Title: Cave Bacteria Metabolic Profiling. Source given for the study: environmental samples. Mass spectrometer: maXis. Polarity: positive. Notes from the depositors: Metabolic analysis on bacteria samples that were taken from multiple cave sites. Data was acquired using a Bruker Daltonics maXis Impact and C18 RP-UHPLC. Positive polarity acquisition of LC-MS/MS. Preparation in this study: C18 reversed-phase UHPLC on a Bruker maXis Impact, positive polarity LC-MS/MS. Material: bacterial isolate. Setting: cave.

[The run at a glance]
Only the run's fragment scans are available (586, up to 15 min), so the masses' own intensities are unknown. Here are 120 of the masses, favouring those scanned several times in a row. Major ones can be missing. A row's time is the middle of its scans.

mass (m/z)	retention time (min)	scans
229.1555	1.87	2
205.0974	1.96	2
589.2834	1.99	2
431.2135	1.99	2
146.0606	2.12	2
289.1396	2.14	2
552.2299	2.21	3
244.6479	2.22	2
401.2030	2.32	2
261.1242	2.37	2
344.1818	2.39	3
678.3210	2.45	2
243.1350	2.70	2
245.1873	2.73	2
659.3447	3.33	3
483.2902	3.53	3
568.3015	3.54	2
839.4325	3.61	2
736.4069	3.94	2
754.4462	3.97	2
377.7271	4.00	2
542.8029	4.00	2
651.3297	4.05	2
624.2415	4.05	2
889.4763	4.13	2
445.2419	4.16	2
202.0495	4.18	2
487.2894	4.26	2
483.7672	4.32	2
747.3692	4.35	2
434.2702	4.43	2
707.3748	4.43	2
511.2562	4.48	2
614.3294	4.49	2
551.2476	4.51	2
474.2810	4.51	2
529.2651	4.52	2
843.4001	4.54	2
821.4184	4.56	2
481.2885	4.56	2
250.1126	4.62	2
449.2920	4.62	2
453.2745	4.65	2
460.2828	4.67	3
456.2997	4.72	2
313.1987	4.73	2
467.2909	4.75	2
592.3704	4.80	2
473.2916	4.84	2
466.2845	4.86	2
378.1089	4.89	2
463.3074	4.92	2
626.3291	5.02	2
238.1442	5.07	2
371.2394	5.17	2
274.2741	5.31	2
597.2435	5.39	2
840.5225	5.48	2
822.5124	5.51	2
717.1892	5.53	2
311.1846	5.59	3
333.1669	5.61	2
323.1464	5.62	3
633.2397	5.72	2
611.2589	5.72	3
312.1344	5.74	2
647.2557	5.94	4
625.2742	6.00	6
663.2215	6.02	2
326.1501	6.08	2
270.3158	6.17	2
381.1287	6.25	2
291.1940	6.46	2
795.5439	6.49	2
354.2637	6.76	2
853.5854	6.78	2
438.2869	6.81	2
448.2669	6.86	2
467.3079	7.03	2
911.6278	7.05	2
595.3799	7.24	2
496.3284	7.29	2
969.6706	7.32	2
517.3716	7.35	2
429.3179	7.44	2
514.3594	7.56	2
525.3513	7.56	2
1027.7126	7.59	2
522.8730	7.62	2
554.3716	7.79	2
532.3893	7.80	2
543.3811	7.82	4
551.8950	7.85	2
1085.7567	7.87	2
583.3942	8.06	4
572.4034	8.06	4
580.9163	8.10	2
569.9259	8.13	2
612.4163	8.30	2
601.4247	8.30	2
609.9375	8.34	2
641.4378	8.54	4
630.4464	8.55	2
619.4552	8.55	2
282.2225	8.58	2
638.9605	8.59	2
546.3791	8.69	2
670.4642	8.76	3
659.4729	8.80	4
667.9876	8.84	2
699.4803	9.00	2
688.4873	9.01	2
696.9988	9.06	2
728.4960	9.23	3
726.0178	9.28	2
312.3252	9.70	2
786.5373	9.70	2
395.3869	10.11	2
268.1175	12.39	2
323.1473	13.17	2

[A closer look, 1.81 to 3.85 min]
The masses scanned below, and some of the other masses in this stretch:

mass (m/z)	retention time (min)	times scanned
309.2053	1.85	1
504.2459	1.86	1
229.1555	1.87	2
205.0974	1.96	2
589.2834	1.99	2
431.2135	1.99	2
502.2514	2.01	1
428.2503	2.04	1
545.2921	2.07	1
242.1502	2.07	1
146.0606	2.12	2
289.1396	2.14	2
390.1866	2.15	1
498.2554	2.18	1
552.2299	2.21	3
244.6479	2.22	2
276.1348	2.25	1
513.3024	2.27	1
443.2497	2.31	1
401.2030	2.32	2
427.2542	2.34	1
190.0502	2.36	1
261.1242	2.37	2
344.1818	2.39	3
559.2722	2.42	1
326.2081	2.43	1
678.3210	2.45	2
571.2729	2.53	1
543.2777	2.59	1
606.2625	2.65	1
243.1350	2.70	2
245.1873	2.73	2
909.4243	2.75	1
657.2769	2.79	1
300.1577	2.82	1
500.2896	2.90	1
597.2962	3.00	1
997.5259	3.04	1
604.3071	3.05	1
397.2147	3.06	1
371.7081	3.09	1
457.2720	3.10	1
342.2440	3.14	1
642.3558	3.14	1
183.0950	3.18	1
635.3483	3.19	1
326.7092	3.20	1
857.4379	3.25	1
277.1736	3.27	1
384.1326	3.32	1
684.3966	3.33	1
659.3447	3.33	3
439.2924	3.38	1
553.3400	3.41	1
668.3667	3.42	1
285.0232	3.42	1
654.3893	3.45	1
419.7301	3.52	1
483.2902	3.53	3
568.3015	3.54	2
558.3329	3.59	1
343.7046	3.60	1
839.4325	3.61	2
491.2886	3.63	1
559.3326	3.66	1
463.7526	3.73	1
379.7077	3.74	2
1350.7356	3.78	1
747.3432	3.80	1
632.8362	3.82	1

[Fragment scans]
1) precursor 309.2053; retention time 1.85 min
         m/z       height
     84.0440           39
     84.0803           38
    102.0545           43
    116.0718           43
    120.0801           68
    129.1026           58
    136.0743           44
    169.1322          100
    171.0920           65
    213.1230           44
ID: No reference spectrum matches. Formula: undetermined. Small ions: 116.0718 C5H10NO2+, 102.0545 C4H8NO2+, 84.0803 C5H10N+. Often a marker: 84.0803 (lysine or pipecolate immonium); isomers are possible.

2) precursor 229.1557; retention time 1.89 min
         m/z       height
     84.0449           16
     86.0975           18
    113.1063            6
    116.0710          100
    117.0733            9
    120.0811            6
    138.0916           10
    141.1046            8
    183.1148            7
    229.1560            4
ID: Tentative composition C11H21N2O3+. Class: Carboxylic acids and derivatives. Possibly formed in the source.
Fragment ions: 84.0449: C4H6NO+ loss of C7H15NO2; 86.0975: C5H12N+ loss of C6H9NO3; 113.1063: C6H13N2+ loss of C5H8O3; 116.0710: C5H10NO2+ loss of C6H11NO; 120.0811: C8H10N+; 138.0916: C8H12NO+ loss of C3H9NO2; 183.1148: C9H15N2O2+ loss of C2H6O; 229.1560: C11H21N2O3+ (precursor)

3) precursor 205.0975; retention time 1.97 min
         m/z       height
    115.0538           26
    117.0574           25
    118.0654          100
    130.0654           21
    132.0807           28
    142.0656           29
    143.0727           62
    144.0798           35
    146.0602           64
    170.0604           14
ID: Putatively Tryptophan (C11H12N2O2, [M+H]+): NC(Cc1c[nH]c2ccccc12)C(=O)O. Compound class: Indoles and derivatives.
Fragment ions: 115.0538: C9H7+ loss of C2H6N2O2; 118.0654: C8H8N+ from *c1c[nH]c2ccccc12; 130.0654: C9H8N+ indolylmethyl (quinolinium); 132.0807: C9H10N+ from *Cc1c[nH]c2ccccc12; 142.0656: C10H8N+ loss of CH5NO2; 144.0798: C10H10N+ loss of CH3NO2; 146.0602: C9H8NO+ loss of C2H5NO; 170.0604: C11H8NO+ loss of H2O + NH3

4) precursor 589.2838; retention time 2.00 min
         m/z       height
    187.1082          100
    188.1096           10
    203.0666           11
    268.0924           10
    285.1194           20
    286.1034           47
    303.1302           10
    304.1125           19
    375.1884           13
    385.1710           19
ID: Tentative composition C24H41N6O11+.
Fragment ions: 187.1082: C8H15N2O3+; 268.0924: C11H14N3O5+; 286.1034: C11H16N3O6+

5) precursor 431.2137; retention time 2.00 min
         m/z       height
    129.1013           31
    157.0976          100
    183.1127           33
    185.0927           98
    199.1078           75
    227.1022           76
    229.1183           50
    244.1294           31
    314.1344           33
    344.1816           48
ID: Composition C18H31N4O8+; not identified further. Class: Polypeptides.
Fragment ions: 129.1013: C6H13N2O+; 157.0976: C7H13N2O2+; 183.1127: C9H15N2O2+; 185.0927: C8H13N2O3+; 199.1078: C9H15N2O3+; 227.1022: C10H15N2O4+; 229.1183: C10H17N2O4+; 244.1294: C10H18N3O4+ loss of C8H13NO4; 314.1344: C13H20N3O6+ loss of C5H11NO2; 344.1816: C15H26N3O6+ loss of C3H5NO2

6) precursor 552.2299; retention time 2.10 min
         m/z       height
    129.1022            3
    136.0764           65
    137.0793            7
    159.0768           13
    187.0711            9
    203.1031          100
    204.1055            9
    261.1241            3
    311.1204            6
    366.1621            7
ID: Tentatively CC(NC(=O)C(N)CC(=O)O)C(=O)NC(Cc1ccc(O)cc1)C(=O)N1CCCC1C(=O)NC(CO)C(=O)O or a related isomer (C24H33N5O10, [M+H]+). Class: Polypeptides.
Fragment ions: 136.0764: C8H10NO+; 159.0768: C6H11N2O3+; 187.0711: C7H11N2O4+; 203.1031: C8H15N2O4+

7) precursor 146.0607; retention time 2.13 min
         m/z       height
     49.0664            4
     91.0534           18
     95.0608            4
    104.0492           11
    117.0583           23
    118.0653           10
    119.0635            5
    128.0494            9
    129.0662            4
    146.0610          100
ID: Composition C9H8NO+; not identified further. Class: Quinolines and derivatives.
Fragment ions: 91.0534: C7H7+ loss of C2HNO; 104.0492: C7H6N+ loss of C2H2O; 118.0653: C8H8N+ loss of CO; 128.0494: C9H6N+ loss of H2O; 146.0610: C9H8NO+ (precursor)

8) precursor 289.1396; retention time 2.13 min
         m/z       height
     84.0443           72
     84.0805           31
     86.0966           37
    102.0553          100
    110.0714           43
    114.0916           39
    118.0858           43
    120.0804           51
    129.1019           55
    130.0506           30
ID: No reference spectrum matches. Ranked ion formulas (unconfirmed): C12H21N2O6+, score 0.32. Small ions: 118.0858 C5H12NO2+, 102.0553 C4H8NO2+, 86.0966 C5H12N+, 84.0805 C5H10N+. Often a marker: 86.0966 (leucine or isoleucine immonium), 84.0805 (lysine or pipecolate immonium); isomers are possible.

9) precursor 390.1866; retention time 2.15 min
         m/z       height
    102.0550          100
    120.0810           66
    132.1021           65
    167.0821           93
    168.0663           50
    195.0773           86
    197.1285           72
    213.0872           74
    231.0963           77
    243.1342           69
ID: Ion C16H28N3O8+, likely [M+H]+ of C16H27N3O8; structure open. This scan alone may not settle the call.
Fragment ions: 102.0550: C4H8NO2+; 120.0810: C8H10N+; 132.1021: C6H14NO2+; 167.0821: C8H11N2O2+; 168.0663: C8H10NO3+; 195.0773: C9H11N2O3+ loss of C7H17NO5; 197.1285: C10H17N2O2+ loss of C6H11NO6; 213.0872: C9H13N2O4+ loss of C7H15NO4; 231.0963: C9H15N2O5+ loss of C7H13NO3; 243.1342: C11H19N2O4+ loss of C5H9NO4

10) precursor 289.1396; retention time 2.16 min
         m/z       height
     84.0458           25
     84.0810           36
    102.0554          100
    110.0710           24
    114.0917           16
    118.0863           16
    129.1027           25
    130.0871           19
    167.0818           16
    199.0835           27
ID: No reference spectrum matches. Ranked ion formulas (unconfirmed): C12H21N2O6+, score 0.34. Small ions: 118.0863 C5H12NO2+, 102.0554 C4H8NO2+, 84.0810 C5H10N+, 84.0458 C4H6NO+. Often a marker: 84.0810 (lysine or pipecolate immonium), 84.0458 (glutamate or glutamine fragment); isomers are possible.

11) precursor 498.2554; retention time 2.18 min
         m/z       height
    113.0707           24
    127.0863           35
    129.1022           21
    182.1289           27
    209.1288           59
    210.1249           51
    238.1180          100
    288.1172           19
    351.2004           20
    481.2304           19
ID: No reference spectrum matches. Ranked ion formulas (unconfirmed): C27H36N3O6+, score 0.11. Mass differences fit NH3 to 481.2304.

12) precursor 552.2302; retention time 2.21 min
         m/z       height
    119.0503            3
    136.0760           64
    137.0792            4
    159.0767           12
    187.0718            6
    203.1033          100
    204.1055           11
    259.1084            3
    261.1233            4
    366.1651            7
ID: Tentatively CC(NC(=O)C(N)CC(=O)O)C(=O)NC(Cc1ccc(O)cc1)C(=O)N1CCCC1C(=O)NC(CO)C(=O)O or a related isomer (C24H33N5O10, [M+H]+).
Fragment ions: 136.0760: C8H10NO+; 159.0767: C6H11N2O3+; 187.0718: C7H11N2O4+; 203.1033: C8H15N2O4+; 261.1233: C14H17N2O3+

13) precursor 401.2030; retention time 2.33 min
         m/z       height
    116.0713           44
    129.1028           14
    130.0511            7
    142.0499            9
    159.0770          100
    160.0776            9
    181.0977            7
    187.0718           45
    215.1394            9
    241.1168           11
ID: Ion C17H29N4O7+, likely [M+H]+ of C17H28N4O7; structure open.
Fragment ions: 116.0713: C5H10NO2+; 129.1028: C6H13N2O+; 130.0511: C5H8NO3+; 142.0499: C6H8NO3+; 159.0770: C6H11N2O3+; 181.0977: C9H13N2O2+; 187.0718: C7H11N2O4+; 215.1394: C10H19N2O3+ loss of C7H10N2O4

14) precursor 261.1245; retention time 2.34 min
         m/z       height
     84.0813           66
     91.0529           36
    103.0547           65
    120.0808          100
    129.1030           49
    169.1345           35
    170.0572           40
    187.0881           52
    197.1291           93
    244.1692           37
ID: Tentatively cyclo(tyrosyl-prolyl), O=C1NC(Cc2ccc(O)cc2)C(=O)N2CCCC12 or a related isomer (C14H16N2O3, [M+H]+). This scan alone may not settle the call.
Fragment ions: 84.0813: C5H10N+ loss of C9H7NO3; 91.0529: C7H7+ loss of C7H10N2O3; 103.0547: C8H7+ loss of C6H10N2O3; 120.0808: C8H10N+ loss of C6H7NO3; 129.1030: C6H13N2O+ loss of C8H4O2; 187.0881: C11H11N2O+ loss of C3H6O2

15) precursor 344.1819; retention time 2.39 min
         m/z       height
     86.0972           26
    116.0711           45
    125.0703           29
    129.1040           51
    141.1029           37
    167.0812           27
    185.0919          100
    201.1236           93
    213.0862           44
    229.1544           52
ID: Tentative composition C15H26N3O6+.
Fragment ions: 86.0972: C5H12N+; 116.0711: C5H10NO2+; 125.0703: C6H9N2O+; 129.1040: C6H13N2O+; 141.1029: C7H13N2O+; 167.0812: C8H11N2O2+ loss of C7H15NO4; 185.0919: C8H13N2O3+ loss of C7H13NO3; 201.1236: C9H17N2O3+ loss of C6H9NO3; 213.0862: C9H13N2O4+ loss of C6H13NO2; 229.1544: C11H21N2O3+ loss of C4H5NO3
Candidates for C15H25N3O6 [M+H]+, with the chance of each: Asp-Pro-Ile, CCC(C)C(NC(=O)C1CCCN1C(=O)C(N)CC(=O)O)C(=O)O: 0.10; Pro-Asp-Ile, CCC(C)C(NC(=O)C(CC(=O)O)NC(=O)C1CCCN1)C(=O)O: 0.04; Asp-Pro-Leu, CC(C)CC(NC(=O)C1CCCN1C(=O)C(N)CC(=O)O)C(=O)O: 0.04; not listed: 0.82

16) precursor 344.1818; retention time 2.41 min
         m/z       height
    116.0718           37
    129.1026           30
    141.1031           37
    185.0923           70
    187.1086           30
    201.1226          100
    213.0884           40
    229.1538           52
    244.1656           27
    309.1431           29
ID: Ion C15H26N3O6+, likely [M+H]+ of C15H25N3O6; structure open.
Fragment ions: 116.0718: C5H10NO2+; 129.1026: C6H13N2O+; 141.1031: C7H13N2O+; 185.0923: C8H13N2O3+ loss of C7H13NO3; 187.1086: C8H15N2O3+ loss of C7H11NO3; 201.1226: C9H17N2O3+ loss of C6H9NO3; 213.0884: C9H13N2O4+ loss of C6H13NO2; 229.1538: C11H21N2O3+ loss of C4H5NO3; 244.1656: C11H22N3O3+ loss of C4H4O3; 309.1431: C15H21N2O5+ loss of H2O + NH3

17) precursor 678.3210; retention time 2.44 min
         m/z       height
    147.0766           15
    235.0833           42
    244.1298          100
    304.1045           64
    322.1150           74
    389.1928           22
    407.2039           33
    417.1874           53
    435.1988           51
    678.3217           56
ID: Tentative composition C29H44N9O10+.
Fragment ions: 147.0766: C5H11N2O3+; 678.3217: C29H44N9O10+ (precursor)

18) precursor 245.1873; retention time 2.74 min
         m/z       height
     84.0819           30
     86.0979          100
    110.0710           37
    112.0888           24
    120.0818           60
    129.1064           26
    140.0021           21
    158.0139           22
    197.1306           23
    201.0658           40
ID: Ion C12H25N2O3+, likely [M+H]+ of C12H24N2O3; structure open. Class: Carboxylic acids and derivatives. This scan alone may not settle the call.
Fragment ions: 84.0819: C5H10N+ loss of C7H15NO3; 86.0979: C5H12N+ loss of C7H13NO3; 120.0818: C8H10N+; 197.1306: C10H17N2O2+
Candidates for C12H24N2O3 [M+H]+, with the chance of each: Leucylleucine, CC(C)CC(N)C(=O)NC(CC(C)C)C(=O)O: 0.15; H-Leu-Ile-OH, CCC(C)C(NC(=O)C(N)CC(C)C)C(=O)O: 0.03; not listed: 0.82

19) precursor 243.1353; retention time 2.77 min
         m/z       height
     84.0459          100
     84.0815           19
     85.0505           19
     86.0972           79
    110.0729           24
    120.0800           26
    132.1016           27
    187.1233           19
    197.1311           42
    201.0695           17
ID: Ion C11H19N2O4+, likely [M+H]+ of C11H18N2O4; structure open. Class: Carboxylic acids and derivatives.
Fragment ions: 84.0459: C4H6NO+ loss of C7H13NO3; 84.0815: C5H10N+ loss of C6H9NO4; 86.0972: C5H12N+ loss of C6H7NO4; 120.0800: C8H10N+ loss of C3H9NO4; 132.1016: C6H14NO2+ loss of C5H5NO2
Candidates for C11H18N2O4 [M+H]+, with the chance of each: Pyroglutamylleucine, CC(C)CC(NC(=O)C1CCC(=O)N1)C(=O)O: 0.14; 2-[(5-oxopyrrolidine-2-carbonyl)amino]hexanoic acid, CCCCC(NC(=O)C1CCC(=O)N1)C(=O)O: 0.03; not listed: 0.83

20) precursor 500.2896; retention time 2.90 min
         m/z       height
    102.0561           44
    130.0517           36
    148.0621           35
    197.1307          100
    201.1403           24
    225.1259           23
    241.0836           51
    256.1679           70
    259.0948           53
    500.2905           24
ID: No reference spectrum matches. Formula: undetermined. Small ions: 102.0561 C4H8NO2+.

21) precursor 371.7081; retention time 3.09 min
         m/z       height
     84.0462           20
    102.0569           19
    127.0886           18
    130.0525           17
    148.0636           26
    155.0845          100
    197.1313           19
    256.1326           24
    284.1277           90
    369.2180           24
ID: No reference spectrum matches. Formula: undetermined. Small ions: 102.0569 C4H8NO2+, 84.0462 C4H6NO+. Often a marker: 84.0462 (glutamate or glutamine fragment); isomers are possible.

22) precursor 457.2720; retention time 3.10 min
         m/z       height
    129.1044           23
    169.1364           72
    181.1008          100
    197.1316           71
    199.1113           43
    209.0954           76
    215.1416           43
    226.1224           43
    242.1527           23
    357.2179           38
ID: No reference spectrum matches. Formula: undetermined.

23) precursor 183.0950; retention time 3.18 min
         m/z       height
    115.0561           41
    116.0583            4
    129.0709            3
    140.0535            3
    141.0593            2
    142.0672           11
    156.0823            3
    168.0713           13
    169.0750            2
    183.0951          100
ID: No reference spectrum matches. Ranked ion formulas (unconfirmed): C9H15N2S+, score 0.90. The first would be C9H14N2S as [M+H]+. Assuming C9H15N2S+: assigned ions: 142.0672 C7H12NS+, 140.0535 C7H10NS+, 115.0561 C6H11S+.

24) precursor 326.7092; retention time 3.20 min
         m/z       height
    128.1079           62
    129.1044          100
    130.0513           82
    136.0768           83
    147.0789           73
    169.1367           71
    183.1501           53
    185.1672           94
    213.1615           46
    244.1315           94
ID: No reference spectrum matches. Formula: undetermined.

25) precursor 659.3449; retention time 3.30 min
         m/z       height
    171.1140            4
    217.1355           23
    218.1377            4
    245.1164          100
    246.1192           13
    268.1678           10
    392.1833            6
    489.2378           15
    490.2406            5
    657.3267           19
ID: Tentative composition C32H47N6O9+. This scan alone may not settle the call.
Fragment ions: 171.1140: C8H15N2O2+; 217.1355: C13H17N2O+
Candidates for C32H46N6O9 [M+H]+, with the chance of each: CC(NC(=O)C(N)C(C)C)C(=O)N1CCCC1C(=O)NC(Cc1ccccc1)C(=O)N1CCCC1C(=O)NC(CCC(=O)O)C(=O)O: 0.43; not listed: 0.57

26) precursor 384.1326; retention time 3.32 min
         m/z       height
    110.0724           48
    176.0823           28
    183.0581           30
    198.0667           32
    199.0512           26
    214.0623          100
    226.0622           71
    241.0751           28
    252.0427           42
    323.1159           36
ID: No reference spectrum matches. Formula: undetermined.

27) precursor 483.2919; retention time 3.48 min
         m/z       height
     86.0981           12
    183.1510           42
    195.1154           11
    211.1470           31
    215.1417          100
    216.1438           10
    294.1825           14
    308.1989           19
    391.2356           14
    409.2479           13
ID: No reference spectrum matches. Formula: undetermined. Small ions: 86.0981 C5H12N+.

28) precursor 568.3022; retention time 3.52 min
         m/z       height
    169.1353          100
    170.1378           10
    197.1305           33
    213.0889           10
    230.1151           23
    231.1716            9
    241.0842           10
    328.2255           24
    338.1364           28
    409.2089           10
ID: Ion C26H42N5O9+, likely [M+H]+ of C26H41N5O9; structure open. Class: Polypeptides.
Fragment ions: 169.1353: C9H17N2O+; 231.1716: C11H23N2O3+; 338.1364: C15H20N3O6+

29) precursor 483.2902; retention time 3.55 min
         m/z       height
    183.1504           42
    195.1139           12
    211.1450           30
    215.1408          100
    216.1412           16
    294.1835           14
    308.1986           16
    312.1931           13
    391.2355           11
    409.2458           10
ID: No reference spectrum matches. Formula: undetermined.

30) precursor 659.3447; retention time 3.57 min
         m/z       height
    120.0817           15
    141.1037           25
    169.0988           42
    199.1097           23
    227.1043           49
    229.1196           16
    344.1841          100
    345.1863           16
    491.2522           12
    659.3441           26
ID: Ion C32H47N6O9+, likely [M+H]+ of C32H46N6O9; structure open. Class: Carboxylic acids and derivatives.
Fragment ions: 120.0817: C8H10N+; 141.1037: C7H13N2O+; 169.0988: C8H13N2O2+; 659.3441: C32H47N6O9+ (precursor)
Candidates for C32H46N6O9 [M+H]+, with the chance of each: CC(N)C(=O)N1CCCC1C(=O)NC(Cc1ccccc1)C(=O)N1CCCC1C(=O)NC(CCC(=O)O)C(=O)NC(C(=O)O)C(C)C (in silico): 0.23; not listed: 0.77

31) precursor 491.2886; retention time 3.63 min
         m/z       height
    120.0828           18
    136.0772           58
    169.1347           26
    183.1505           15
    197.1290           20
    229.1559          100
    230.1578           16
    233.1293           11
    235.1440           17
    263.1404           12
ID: Tentative composition C25H39N4O6+.
Fragment ions: 120.0828: C8H10N+; 136.0772: C8H10NO+; 169.1347: C9H17N2O+; 183.1505: C10H19N2O+; 197.1290: C10H17N2O2+; 229.1559: C11H21N2O3+; 233.1293: C13H17N2O2+; 235.1440: C13H19N2O2+
Candidates for C25H38N4O6 [M+H]+, with the chance of each: tyrosyl-l-valyl-l-prolyl-l-leucine, CC(C)CC(NC(=O)C1CCCN1C(=O)C(NC(=O)C(N)Cc1ccc(O)cc1)C(C)C)C(=O)O: 0.20; not listed: 0.80

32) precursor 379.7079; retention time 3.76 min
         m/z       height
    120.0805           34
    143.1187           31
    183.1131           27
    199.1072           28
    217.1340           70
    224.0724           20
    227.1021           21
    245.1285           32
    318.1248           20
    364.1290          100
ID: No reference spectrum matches. Formula: undetermined.

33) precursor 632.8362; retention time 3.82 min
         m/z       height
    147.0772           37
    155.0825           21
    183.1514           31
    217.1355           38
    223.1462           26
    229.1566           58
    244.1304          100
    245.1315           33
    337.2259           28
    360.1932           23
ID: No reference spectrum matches. Formula: undetermined.

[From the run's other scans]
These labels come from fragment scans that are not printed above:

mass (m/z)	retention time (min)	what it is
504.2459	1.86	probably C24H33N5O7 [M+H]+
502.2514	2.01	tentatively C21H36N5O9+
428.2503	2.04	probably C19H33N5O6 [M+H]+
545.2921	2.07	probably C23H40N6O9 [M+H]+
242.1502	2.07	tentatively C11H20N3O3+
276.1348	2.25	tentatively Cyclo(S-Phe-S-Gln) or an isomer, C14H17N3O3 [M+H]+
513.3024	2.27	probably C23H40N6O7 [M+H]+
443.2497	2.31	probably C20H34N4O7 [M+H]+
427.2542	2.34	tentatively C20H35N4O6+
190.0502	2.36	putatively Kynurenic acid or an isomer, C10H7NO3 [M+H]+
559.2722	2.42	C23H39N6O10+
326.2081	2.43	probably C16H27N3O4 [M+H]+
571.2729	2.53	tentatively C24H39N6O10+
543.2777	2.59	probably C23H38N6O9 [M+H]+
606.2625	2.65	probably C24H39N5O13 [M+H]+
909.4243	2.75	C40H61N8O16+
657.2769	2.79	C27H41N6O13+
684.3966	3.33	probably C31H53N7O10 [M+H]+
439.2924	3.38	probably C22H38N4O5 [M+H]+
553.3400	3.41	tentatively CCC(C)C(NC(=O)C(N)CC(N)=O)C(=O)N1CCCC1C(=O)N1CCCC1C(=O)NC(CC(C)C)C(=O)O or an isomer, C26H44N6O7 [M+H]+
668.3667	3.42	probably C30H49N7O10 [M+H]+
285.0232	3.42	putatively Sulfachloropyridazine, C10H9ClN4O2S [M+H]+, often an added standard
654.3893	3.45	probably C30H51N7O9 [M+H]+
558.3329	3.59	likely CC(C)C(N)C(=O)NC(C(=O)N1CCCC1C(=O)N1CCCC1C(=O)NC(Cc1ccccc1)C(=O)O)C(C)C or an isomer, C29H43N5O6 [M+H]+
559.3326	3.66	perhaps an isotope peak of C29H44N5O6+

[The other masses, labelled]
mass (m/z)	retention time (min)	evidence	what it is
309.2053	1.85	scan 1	no label
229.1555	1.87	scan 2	tentatively C11H21N2O3+
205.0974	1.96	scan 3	putatively Tryptophan, C11H12N2O2 [M+H]+
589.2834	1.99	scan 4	tentatively C24H41N6O11+
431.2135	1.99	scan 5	C18H31N4O8+
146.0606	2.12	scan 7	C9H8NO+
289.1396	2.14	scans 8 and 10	no label
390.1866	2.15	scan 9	probably C16H27N3O8 [M+H]+
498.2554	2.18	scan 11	no label
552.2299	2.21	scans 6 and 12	tentatively CC(NC(=O)C(N)CC(=O)O)C(=O)NC(Cc1ccc(O)cc1)C(=O)N1CCCC1C(=O)NC(CO)C(=O)O or an isomer, C24H33N5O10 [M+H]+
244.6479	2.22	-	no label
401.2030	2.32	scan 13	probably C17H28N4O7 [M+H]+
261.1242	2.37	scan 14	tentatively cyclo(tyrosyl-prolyl) or an isomer, C14H16N2O3 [M+H]+
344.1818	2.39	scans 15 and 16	probably C15H25N3O6 [M+H]+
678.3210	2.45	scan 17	tentatively C29H44N9O10+
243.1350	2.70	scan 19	probably C11H18N2O4 [M+H]+
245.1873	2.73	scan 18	probably C12H24N2O3 [M+H]+
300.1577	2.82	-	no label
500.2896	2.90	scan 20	no label
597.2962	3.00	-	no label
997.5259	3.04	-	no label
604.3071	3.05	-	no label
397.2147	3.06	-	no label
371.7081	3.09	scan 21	no label
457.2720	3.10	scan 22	no label
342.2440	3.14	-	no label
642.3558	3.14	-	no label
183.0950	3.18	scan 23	no label
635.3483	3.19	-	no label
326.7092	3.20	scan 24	no label
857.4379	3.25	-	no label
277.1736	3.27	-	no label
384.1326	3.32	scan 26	no label
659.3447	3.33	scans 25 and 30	probably C32H46N6O9 [M+H]+
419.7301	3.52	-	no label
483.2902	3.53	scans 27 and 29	no label
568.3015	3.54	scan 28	probably C26H41N5O9 [M+H]+
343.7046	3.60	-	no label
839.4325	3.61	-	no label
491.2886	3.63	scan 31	tentatively C25H39N4O6+
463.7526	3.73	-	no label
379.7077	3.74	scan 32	no label
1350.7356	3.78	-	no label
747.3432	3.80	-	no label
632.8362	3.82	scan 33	no label